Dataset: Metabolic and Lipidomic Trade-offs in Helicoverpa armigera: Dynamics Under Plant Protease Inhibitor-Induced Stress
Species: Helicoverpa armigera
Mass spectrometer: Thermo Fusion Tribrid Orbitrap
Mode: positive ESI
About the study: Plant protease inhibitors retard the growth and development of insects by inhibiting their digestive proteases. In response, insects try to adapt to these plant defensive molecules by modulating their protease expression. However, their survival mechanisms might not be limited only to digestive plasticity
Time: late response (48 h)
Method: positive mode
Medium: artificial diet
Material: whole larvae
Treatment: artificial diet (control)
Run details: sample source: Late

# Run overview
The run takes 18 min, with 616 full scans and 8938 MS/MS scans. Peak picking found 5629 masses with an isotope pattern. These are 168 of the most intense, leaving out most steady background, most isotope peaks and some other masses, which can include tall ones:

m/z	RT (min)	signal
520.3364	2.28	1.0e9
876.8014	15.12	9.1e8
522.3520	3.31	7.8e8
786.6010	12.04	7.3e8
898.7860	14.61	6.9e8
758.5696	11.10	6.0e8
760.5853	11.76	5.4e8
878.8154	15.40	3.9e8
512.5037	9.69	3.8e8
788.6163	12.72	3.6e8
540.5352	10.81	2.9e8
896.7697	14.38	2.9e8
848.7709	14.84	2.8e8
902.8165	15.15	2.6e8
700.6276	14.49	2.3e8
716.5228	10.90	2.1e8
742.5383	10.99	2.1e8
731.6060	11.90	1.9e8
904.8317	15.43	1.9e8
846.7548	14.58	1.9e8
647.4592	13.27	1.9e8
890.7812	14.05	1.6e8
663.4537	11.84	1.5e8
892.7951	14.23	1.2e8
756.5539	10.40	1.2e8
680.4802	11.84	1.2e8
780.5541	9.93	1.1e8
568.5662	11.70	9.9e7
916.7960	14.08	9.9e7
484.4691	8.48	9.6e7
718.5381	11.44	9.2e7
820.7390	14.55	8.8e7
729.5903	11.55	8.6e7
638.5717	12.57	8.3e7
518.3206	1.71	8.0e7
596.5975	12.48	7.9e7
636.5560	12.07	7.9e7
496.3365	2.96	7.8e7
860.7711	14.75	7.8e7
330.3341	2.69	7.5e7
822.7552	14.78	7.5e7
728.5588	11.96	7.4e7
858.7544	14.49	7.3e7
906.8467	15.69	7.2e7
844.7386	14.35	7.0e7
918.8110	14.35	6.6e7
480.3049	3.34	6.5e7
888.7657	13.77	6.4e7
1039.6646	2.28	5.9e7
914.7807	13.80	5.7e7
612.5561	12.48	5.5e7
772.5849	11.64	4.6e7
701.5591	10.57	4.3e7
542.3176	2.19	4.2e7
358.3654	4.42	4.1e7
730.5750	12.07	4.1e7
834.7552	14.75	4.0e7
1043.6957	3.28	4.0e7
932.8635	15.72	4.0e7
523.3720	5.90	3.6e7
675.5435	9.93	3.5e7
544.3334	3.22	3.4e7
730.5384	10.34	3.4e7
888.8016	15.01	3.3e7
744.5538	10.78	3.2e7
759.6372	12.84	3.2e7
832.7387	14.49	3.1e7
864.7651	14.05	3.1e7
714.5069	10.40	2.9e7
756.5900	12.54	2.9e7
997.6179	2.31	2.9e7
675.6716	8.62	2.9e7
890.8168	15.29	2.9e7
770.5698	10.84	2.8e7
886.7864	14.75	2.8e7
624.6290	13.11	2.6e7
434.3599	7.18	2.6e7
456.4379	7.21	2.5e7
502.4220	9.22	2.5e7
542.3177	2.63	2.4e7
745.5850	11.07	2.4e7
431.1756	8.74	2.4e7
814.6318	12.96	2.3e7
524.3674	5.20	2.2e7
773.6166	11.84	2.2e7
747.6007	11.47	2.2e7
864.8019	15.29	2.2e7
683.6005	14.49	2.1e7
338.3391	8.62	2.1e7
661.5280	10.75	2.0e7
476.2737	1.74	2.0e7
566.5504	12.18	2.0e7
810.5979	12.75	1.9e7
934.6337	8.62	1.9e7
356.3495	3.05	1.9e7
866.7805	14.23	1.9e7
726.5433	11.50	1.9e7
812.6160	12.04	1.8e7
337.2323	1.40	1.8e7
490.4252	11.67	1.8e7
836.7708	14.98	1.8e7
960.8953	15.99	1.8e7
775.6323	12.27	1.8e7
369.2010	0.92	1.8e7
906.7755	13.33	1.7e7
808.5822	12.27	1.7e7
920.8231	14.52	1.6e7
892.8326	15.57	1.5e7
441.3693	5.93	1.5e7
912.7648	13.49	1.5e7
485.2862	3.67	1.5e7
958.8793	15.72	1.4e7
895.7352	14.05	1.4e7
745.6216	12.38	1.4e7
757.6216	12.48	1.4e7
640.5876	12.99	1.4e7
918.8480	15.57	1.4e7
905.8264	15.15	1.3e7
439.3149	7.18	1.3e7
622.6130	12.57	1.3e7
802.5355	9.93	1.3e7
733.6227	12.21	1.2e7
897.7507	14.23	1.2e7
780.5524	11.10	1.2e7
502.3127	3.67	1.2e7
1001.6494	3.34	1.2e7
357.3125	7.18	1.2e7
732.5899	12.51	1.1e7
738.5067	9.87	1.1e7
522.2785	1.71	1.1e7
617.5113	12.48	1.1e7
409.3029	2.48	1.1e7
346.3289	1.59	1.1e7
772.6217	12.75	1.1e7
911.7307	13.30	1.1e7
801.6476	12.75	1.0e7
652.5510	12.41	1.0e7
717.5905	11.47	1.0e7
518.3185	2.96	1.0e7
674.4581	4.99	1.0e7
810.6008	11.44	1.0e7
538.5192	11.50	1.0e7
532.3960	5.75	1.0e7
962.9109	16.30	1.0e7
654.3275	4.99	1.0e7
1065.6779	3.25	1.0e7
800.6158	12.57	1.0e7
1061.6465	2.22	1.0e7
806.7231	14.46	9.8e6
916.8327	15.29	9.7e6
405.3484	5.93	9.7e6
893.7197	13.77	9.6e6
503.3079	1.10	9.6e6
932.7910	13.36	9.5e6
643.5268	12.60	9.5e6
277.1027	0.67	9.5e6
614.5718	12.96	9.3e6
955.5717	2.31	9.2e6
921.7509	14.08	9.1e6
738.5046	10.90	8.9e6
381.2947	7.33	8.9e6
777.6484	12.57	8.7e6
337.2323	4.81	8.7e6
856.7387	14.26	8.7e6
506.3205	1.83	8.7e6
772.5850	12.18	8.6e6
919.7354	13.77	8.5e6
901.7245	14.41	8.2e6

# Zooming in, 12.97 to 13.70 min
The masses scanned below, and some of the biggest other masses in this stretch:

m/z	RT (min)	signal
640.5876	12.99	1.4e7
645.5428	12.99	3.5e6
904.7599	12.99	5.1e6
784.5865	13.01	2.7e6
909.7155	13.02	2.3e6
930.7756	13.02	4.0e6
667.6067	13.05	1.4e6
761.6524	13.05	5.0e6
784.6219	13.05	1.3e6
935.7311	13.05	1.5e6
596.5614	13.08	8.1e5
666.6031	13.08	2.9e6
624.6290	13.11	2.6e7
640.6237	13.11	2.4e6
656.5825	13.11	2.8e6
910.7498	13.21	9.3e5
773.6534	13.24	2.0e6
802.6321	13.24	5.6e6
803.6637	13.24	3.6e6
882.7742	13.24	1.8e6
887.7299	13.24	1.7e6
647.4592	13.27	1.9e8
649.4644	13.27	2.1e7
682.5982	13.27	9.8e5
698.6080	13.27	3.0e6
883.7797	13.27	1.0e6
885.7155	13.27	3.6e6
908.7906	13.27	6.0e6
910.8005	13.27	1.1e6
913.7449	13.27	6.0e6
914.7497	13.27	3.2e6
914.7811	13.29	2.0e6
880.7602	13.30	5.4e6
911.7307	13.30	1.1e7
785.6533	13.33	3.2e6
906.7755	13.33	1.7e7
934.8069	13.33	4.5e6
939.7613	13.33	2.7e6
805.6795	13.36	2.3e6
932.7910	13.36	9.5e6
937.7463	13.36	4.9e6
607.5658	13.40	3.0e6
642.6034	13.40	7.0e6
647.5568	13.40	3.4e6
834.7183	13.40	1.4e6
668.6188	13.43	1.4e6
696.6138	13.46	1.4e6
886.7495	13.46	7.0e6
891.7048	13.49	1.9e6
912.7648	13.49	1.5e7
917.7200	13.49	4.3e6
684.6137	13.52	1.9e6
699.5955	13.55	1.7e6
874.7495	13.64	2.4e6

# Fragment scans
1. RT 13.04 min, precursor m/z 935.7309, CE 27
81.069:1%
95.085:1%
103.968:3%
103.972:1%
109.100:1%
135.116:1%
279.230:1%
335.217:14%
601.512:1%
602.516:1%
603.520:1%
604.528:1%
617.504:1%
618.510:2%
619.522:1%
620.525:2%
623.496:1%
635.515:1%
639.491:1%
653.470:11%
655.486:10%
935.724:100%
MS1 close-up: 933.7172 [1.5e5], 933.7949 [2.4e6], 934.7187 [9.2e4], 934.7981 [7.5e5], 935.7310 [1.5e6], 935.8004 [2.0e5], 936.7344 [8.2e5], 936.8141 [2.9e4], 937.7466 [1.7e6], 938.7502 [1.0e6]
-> Tentative composition C57H100NaO8+.
Assigned peaks:
  81.069 C6H9+
  95.085 C7H11+
  109.100 C8H13+
  135.116 C10H15+
  603.520 C35H71O7+
  617.504 C37H70NaO5+
  935.724 precursor

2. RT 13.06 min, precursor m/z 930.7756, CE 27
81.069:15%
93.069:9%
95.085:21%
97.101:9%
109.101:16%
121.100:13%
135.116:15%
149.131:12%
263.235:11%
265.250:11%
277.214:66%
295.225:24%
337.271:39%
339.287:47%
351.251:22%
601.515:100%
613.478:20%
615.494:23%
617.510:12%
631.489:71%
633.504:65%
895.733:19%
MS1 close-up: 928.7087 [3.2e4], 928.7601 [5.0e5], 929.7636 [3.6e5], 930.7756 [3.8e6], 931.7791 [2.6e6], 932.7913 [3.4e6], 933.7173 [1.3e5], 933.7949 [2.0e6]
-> Tentative composition C57H104NO8+.
Assigned peaks:
  81.069 C6H9+
  93.069 C7H9+
  95.085 C7H11+
  97.101 C7H13+
  109.101 C8H13+
  121.100 C9H13+
  135.116 C10H15+
  149.131 C11H17+
  263.235 C18H31O+
  265.250 C18H33O+
  277.214 C18H29O2+
  295.225 C18H31O3+
  337.271 C21H37O3+
  339.287 C21H39O3+
  351.251 C21H35O4+
  601.515 C39H69O4+
  613.478 C39H65O5+
  615.494 C39H67O5+
  617.510 C39H69O5+
  631.489 C39H67O6+
  633.504 C39H69O6+
  895.733 C57H99O7+

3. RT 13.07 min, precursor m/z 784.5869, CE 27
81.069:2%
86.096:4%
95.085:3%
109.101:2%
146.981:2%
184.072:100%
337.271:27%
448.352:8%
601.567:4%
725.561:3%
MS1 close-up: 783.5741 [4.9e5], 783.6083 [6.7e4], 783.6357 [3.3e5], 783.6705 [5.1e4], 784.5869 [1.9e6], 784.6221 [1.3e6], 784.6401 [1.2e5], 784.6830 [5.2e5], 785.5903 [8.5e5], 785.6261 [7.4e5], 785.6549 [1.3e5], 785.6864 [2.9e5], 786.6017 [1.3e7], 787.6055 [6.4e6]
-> Likely formula C44H82NO8P ([M+H]+, ion C44H83NO8P+). Likely class: Glycerophospholipids.
Assigned peaks:
  86.096 C5H12N+
  184.072 C5H15NO4P+
  337.271 C21H37O3+
  448.352 C24H51NO4P+

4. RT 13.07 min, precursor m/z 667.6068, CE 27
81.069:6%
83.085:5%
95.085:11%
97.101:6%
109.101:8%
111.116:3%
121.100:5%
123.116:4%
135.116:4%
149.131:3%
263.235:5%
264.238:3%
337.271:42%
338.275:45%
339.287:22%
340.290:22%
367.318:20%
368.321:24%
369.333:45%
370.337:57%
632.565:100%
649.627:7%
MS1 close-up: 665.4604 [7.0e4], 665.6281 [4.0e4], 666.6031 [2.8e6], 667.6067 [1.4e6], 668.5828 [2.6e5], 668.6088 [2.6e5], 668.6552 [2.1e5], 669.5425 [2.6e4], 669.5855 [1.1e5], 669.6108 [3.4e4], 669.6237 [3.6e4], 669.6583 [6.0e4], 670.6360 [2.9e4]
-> Tentative composition C41H80NO5+.

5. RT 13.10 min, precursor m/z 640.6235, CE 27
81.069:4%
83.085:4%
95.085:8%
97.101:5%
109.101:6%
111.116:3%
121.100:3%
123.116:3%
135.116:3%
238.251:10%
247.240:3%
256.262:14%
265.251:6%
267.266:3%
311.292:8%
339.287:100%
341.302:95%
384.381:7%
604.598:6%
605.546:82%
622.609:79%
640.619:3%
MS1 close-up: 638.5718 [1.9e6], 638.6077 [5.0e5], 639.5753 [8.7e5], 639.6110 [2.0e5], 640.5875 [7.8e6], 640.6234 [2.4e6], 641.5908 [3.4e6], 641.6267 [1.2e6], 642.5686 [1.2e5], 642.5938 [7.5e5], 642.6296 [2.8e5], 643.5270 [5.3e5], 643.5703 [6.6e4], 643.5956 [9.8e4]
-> Composition C40H82NO4+; not identified further. Likely class: Glycerolipids.
Assigned peaks:
  81.069 C6H9+
  83.085 C6H11+
  95.085 C7H11+
  97.101 C7H13+
  109.101 C8H13+
  238.251 C16H32N+
  256.262 C16H34NO+
  265.251 C18H33O+
  311.292 C20H39O2+
  339.287 C21H39O3+
  341.302 C21H41O3+
  384.381 C24H50NO2+
  604.598 C40H78NO2+
  622.609 C40H80NO3+
  640.619 precursor

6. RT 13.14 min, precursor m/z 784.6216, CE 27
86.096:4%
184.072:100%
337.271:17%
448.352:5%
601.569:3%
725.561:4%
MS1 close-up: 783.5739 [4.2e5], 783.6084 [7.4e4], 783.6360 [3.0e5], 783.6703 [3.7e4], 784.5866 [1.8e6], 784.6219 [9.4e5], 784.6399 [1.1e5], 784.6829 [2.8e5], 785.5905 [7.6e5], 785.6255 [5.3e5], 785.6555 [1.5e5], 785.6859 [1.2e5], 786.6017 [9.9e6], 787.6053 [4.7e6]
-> Likely formula C45H86NO7P ([M+H]+, ion C45H87NO7P+). Likely class: Glycerophospholipids.
Assigned peaks:
  184.072 C5H15NO4P+
  337.271 C21H37O3+
  448.352 C24H51NO4P+

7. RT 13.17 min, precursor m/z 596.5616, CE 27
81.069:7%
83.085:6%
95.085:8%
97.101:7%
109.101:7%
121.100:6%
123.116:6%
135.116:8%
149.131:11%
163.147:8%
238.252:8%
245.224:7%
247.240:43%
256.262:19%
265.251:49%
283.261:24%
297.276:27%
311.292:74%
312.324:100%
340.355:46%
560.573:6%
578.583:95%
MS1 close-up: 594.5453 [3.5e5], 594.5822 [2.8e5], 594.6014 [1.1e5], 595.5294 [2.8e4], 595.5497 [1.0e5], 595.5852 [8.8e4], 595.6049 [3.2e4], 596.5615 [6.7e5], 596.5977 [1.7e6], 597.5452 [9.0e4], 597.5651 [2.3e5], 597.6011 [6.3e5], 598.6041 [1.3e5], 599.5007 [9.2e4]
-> Composition C37H74NO4+; not identified further.
Assigned peaks:
  81.069 C6H9+
  83.085 C6H11+
  95.085 C7H11+
  97.101 C7H13+
  109.101 C8H13+
  121.100 C9H13+
  123.116 C9H15+
  135.116 C10H15+
  149.131 C11H17+
  163.147 C12H19+
  238.252 C16H32N+
  245.224 C18H29+
  247.240 C18H31+
  256.262 C16H34NO+
  265.251 C18H33O+
  283.261 C18H35O2+
  297.276 C19H37O2+
  311.292 C20H39O2+
  312.324 C20H42NO+
  340.355 C22H46NO+

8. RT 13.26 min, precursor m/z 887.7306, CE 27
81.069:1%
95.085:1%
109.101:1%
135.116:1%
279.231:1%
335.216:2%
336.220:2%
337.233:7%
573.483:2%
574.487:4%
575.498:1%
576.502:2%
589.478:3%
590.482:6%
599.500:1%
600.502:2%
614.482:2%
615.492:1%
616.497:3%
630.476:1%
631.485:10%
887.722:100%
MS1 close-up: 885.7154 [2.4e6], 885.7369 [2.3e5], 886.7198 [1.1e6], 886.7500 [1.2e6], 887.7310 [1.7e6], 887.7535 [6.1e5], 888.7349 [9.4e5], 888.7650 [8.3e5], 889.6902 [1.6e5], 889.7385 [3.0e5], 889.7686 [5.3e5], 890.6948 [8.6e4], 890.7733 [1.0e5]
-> Tentative composition C53H100NaO8+.
Assigned peaks:
  81.069 C6H9+
  95.085 C7H11+
  109.101 C8H13+
  135.116 C10H15+
  279.231 C18H31O2+
  335.216 C18H32NaO4+
  599.500 C37H68NaO4+
  615.492 C37H68NaO5+
  631.485 C37H68NaO6+
  887.722 precursor

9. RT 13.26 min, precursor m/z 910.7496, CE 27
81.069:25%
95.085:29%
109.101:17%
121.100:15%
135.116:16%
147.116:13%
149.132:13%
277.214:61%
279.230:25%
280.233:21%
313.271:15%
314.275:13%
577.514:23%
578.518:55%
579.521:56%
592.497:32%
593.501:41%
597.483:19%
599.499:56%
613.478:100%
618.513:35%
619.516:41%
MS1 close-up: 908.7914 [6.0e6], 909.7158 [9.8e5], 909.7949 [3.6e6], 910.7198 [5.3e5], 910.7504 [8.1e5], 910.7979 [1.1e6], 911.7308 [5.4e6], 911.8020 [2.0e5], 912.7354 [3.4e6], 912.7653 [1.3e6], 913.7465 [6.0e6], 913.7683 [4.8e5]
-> Composition C57H100NO7+; not identified further. Likely class: Glycerolipids.
Assigned peaks:
  81.069 C6H9+
  95.085 C7H11+
  109.101 C8H13+
  121.100 C9H13+
  135.116 C10H15+
  147.116 C11H15+
  149.132 C11H17+
  277.214 C18H29O2+
  279.230 C18H31O2+
  313.271 C19H37O3+
  577.514 C37H69O4+
  597.483 C39H65O4+
  599.499 C39H67O4+
  613.478 C39H65O5+

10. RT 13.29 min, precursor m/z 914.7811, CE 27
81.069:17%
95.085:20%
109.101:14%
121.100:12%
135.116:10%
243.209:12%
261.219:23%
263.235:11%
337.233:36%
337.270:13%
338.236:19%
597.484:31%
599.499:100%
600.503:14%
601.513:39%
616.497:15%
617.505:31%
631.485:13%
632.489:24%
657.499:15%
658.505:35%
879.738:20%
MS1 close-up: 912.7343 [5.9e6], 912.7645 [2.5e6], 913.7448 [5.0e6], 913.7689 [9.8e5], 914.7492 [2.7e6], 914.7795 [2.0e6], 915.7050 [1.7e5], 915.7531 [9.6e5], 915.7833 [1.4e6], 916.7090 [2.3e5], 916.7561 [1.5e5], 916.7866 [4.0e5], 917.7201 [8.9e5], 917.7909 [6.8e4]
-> Composition C57H104NO7+; not identified further. Likely class: Glycerolipids.
Assigned peaks:
  81.069 C6H9+
  95.085 C7H11+
  109.101 C8H13+
  121.100 C9H13+
  135.116 C10H15+
  243.209 C18H27+
  261.219 C18H29O+
  263.235 C18H31O+
  337.233 C20H33O4+
  337.270 C21H37O3+
  597.484 C39H65O4+
  599.499 C39H67O4+
  601.513 C39H69O4+
  617.505 C39H69O5+
  631.485 C39H67O6+
  632.489 C38H66NO6+
  657.499 C41H69O6+
  658.505 C40H68NO6+
  879.738 C57H99O6+

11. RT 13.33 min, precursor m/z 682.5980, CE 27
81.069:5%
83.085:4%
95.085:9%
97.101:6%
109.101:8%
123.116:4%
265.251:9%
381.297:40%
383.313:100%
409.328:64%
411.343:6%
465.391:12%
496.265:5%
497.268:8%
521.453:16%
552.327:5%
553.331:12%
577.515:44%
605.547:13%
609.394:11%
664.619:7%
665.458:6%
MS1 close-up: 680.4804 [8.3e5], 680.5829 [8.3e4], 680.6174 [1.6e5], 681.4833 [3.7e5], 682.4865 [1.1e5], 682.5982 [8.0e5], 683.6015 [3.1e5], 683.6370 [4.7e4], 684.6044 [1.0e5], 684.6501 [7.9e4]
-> Level 3: TG 38:1 | C41H76O6 | [M+NH4]+.
Assigned peaks:
  81.069 C6H9+
  83.085 C6H11+
  95.085 C7H11+
  97.101 C7H13+
  109.101 C8H13+
  123.116 C9H15+
  265.251 C18H33O+
  381.297 C23H41O4+
  383.313 C23H43O4+
  409.328 C25H45O4+
  411.343 C25H47O4+
  465.391 C29H53O4+
  521.453 C33H61O4+
  577.515 C37H69O4+
  605.547 C39H73O4+

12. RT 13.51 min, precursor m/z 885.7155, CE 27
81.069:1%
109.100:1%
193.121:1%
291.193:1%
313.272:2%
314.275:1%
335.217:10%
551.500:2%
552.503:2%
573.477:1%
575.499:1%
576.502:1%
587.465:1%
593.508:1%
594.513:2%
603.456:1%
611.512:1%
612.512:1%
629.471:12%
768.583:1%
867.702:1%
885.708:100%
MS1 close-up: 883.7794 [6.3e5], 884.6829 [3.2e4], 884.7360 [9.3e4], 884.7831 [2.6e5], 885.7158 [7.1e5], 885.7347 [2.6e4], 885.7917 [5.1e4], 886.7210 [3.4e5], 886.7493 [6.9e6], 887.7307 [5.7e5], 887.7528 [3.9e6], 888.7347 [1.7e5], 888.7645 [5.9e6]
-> Fragments with one fitting formula: 81.069 C6H9+. No confident formula. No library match.

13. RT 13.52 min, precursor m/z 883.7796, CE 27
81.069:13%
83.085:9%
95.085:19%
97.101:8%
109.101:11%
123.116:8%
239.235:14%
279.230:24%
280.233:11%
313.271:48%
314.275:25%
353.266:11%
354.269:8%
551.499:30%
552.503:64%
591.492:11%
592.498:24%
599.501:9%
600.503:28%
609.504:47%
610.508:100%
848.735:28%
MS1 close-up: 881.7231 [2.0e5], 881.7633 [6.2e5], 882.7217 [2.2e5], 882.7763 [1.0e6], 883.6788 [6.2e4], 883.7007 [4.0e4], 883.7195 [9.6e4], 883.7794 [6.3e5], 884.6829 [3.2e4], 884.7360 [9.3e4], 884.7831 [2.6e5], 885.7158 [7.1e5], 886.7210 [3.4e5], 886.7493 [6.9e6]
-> Tentative composition C53H104NO8+. Likely class: Glycerolipids. The selected precursor is its M+1 isotope peak.

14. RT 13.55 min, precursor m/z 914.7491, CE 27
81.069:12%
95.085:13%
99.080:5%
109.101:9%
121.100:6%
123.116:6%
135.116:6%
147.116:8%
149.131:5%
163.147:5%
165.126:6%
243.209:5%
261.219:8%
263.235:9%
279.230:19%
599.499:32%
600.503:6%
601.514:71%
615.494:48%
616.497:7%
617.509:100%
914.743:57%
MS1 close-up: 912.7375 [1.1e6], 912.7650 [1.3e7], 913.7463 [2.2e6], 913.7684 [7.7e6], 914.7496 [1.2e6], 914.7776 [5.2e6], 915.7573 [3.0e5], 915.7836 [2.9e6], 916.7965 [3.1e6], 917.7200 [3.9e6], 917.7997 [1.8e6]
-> Tentative composition C55H102NaO8+. The spectrum may be mixed.

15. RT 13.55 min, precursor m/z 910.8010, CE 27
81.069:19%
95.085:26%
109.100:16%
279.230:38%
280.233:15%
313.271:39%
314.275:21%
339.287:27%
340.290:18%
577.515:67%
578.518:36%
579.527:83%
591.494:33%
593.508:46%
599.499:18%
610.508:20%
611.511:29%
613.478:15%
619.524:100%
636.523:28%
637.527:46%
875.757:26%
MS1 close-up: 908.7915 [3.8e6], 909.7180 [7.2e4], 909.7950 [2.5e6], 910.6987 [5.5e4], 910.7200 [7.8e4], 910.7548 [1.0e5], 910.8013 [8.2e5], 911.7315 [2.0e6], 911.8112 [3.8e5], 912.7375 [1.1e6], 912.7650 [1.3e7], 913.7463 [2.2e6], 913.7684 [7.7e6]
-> Composition C55H106NO8+; not identified further. The selected precursor is its M+2 isotope peak.

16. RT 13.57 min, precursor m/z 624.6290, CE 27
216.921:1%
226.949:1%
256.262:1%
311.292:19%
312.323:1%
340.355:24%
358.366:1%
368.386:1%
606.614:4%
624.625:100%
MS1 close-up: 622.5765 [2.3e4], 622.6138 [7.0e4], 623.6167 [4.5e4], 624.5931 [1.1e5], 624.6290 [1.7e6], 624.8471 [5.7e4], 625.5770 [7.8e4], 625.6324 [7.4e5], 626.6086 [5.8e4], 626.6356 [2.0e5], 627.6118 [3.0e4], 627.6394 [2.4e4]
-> Likely formula C40H81NO3 ([M+H]+, ion C40H82NO3+).
Assigned peaks:
  256.262 C16H34NO+
  311.292 C20H39O2+
  340.355 C22H46NO+
  606.614 C40H80NO2+
  624.625 precursor

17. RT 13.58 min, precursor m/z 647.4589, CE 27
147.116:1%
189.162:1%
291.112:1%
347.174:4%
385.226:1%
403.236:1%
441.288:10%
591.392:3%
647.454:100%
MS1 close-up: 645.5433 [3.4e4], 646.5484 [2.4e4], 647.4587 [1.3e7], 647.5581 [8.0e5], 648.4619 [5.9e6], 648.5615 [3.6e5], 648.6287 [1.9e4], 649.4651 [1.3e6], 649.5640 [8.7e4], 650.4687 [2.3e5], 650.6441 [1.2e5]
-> Precursor loses C4H8 to 591.392. Fragments with one fitting formula: 147.116 C11H15+. Formula candidates: C42H64O3P+, score 0.33. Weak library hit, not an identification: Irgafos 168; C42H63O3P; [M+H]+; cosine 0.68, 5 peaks.

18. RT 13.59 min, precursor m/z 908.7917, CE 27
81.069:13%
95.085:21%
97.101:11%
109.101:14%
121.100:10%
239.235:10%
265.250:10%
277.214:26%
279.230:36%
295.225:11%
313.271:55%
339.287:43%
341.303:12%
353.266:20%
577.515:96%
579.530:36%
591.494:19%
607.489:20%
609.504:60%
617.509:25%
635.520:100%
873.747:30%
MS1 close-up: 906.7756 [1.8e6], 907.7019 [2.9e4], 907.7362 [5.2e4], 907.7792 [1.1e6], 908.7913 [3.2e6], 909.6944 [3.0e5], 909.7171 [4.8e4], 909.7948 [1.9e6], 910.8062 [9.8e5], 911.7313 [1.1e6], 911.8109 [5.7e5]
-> Tentative composition C55H106NO8+.
Assigned peaks:
  81.069 C6H9+
  95.085 C7H11+
  97.101 C7H13+
  109.101 C8H13+
  121.100 C9H13+
  239.235 C16H31O+
  265.250 C18H33O+
  277.214 C18H29O2+
  279.230 C18H31O2+
  295.225 C18H31O3+
  313.271 C19H37O3+
  339.287 C21H39O3+
  341.303 C21H41O3+
  353.266 C21H37O4+
  577.515 C37H69O4+
  579.530 C37H71O4+
  591.494 C37H67O5+
  607.489 C37H67O6+
  609.504 C37H69O6+
  635.520 C39H71O6+
  873.747 C55H101O7+

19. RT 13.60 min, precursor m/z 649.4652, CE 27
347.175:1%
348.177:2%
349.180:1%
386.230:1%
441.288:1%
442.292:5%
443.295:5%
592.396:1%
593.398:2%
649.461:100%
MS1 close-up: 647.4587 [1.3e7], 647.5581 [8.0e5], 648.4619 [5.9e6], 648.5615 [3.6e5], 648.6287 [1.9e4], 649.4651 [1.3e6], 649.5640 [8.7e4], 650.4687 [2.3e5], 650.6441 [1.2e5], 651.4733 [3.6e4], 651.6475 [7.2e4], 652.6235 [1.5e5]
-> Composition C42H64O3P+; not identified further. The selected precursor is its M+2 isotope peak.

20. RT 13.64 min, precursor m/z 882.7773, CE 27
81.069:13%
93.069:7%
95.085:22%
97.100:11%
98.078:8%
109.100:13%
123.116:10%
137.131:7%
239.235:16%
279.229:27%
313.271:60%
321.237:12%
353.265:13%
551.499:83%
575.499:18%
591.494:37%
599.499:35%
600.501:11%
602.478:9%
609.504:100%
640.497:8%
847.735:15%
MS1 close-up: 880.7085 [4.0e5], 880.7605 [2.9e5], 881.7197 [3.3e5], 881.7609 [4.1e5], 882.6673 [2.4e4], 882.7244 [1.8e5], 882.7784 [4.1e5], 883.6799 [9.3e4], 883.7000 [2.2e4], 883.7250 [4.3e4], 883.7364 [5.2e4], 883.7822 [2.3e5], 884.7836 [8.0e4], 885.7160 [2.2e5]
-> Tentative composition C53H104NO8+.
Possible structures for C53H100O8 [M+NH4]+ (probability):
  1,3-bis(hexadecanoylperoxy)propan-2-yl (Z)-octadec-9-enoate, CCCCCCCCC=CCCCCCCCC(=O)OC(COOC(=O)CCCCCCCCCCCCCCC)COOC(=O)CCCCCCCCCCCCCCC (0.15)
  CCCCCCCCCCCC(=O)OCC(COC(=O)CCCCCCCCCCC)(COC(=O)CCCCCCCCCCC)COC(=O)CCCCCCCCCCC (0.03)
  other (0.82)
Assigned peaks:
  81.069 C6H9+
  93.069 C7H9+
  95.085 C7H11+
  97.100 C7H13+
  109.100 C8H13+
  123.116 C9H15+
  137.131 C10H17+
  239.235 C16H31O+
  279.229 C18H31O2+
  313.271 C19H37O3+
  353.265 C21H37O4+
  551.499 C35H67O4+
  609.504 C37H69O6+
  847.735 C53H99O7+

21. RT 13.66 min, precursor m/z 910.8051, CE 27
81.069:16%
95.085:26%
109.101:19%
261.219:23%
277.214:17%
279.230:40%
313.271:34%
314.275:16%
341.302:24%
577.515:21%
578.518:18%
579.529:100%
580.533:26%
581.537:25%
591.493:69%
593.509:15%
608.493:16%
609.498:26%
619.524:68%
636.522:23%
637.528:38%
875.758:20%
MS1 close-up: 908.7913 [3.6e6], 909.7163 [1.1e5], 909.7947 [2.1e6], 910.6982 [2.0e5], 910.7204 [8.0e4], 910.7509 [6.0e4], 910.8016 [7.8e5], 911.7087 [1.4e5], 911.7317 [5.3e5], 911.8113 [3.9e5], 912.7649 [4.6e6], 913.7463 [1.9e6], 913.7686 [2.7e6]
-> Tentative composition C55H106NO8+. The selected precursor is its M+2 isotope peak.

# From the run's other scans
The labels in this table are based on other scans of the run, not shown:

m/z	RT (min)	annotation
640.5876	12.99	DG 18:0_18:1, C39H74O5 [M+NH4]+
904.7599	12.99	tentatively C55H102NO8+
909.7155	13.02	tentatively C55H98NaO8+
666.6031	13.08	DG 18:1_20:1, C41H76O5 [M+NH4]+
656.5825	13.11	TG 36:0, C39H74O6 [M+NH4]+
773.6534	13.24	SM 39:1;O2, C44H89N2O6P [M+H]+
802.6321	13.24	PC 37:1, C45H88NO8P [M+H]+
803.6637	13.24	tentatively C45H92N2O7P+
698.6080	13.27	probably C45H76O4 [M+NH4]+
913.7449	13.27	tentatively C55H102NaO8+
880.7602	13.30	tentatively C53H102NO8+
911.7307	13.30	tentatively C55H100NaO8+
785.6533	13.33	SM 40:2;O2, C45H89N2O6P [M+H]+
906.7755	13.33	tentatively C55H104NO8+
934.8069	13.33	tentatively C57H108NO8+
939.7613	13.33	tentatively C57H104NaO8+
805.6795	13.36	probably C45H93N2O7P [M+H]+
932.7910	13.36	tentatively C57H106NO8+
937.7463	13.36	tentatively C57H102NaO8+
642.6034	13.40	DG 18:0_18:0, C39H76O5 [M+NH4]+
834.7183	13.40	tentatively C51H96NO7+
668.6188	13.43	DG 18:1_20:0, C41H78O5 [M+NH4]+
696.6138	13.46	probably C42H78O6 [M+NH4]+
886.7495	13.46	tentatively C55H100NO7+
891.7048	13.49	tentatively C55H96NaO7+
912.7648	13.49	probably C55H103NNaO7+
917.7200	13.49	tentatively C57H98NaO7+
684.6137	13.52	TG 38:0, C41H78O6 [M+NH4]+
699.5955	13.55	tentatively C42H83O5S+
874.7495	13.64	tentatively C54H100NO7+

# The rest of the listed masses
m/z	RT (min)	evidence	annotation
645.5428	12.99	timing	probably [M+Na]+ of the molecule that gives 640.5876 (DG 18:0_18:1)
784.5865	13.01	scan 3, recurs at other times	probably C44H82NO8P [M+H]+ (perhaps background, or a peak's tail)
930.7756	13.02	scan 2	tentatively C57H104NO8+
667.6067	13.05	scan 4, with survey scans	probably an isotope peak of 666.6031
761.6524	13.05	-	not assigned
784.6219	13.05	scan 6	probably C45H86NO7P [M+H]+
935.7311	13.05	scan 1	tentatively C57H100NaO8+
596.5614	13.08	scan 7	C37H74NO4+
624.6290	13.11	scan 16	probably C40H81NO3 [M+H]+
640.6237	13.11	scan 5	C40H82NO4+
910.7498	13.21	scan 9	C57H100NO7+
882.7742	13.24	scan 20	tentatively C53H104NO8+
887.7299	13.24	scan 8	tentatively C53H100NaO8+
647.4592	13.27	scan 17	not assigned
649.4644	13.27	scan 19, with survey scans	probably an isotope peak of 647.4592
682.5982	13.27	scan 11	TG 38:1, C41H76O6 [M+NH4]+
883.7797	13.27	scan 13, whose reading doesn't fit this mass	not assigned
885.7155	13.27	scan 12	not assigned
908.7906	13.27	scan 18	tentatively C55H106NO8+
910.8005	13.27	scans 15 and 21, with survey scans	probably an isotope peak of 908.7906
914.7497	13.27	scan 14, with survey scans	probably an isotope peak of 913.7449
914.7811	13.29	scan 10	C57H104NO7+
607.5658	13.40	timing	probably [M+H-H2O]+ of the molecule that gives 642.6034 (DG 18:0_18:0)
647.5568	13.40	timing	probably [M+Na]+ of the molecule that gives 642.6034 (DG 18:0_18:0)

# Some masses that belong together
- At 12.99 min, 2 masses probably come from one molecule, DG 18:0_18:1 (C39H74O5): 640.5876 [M+NH4]+ and 645.5428 [M+Na]+.
- At 13.40 min, 3 masses probably come from one molecule, DG 18:0_18:0 (C39H76O5): 642.6034 [M+NH4]+, 647.5568 [M+Na]+ and 607.5658 [M+H-H2O]+.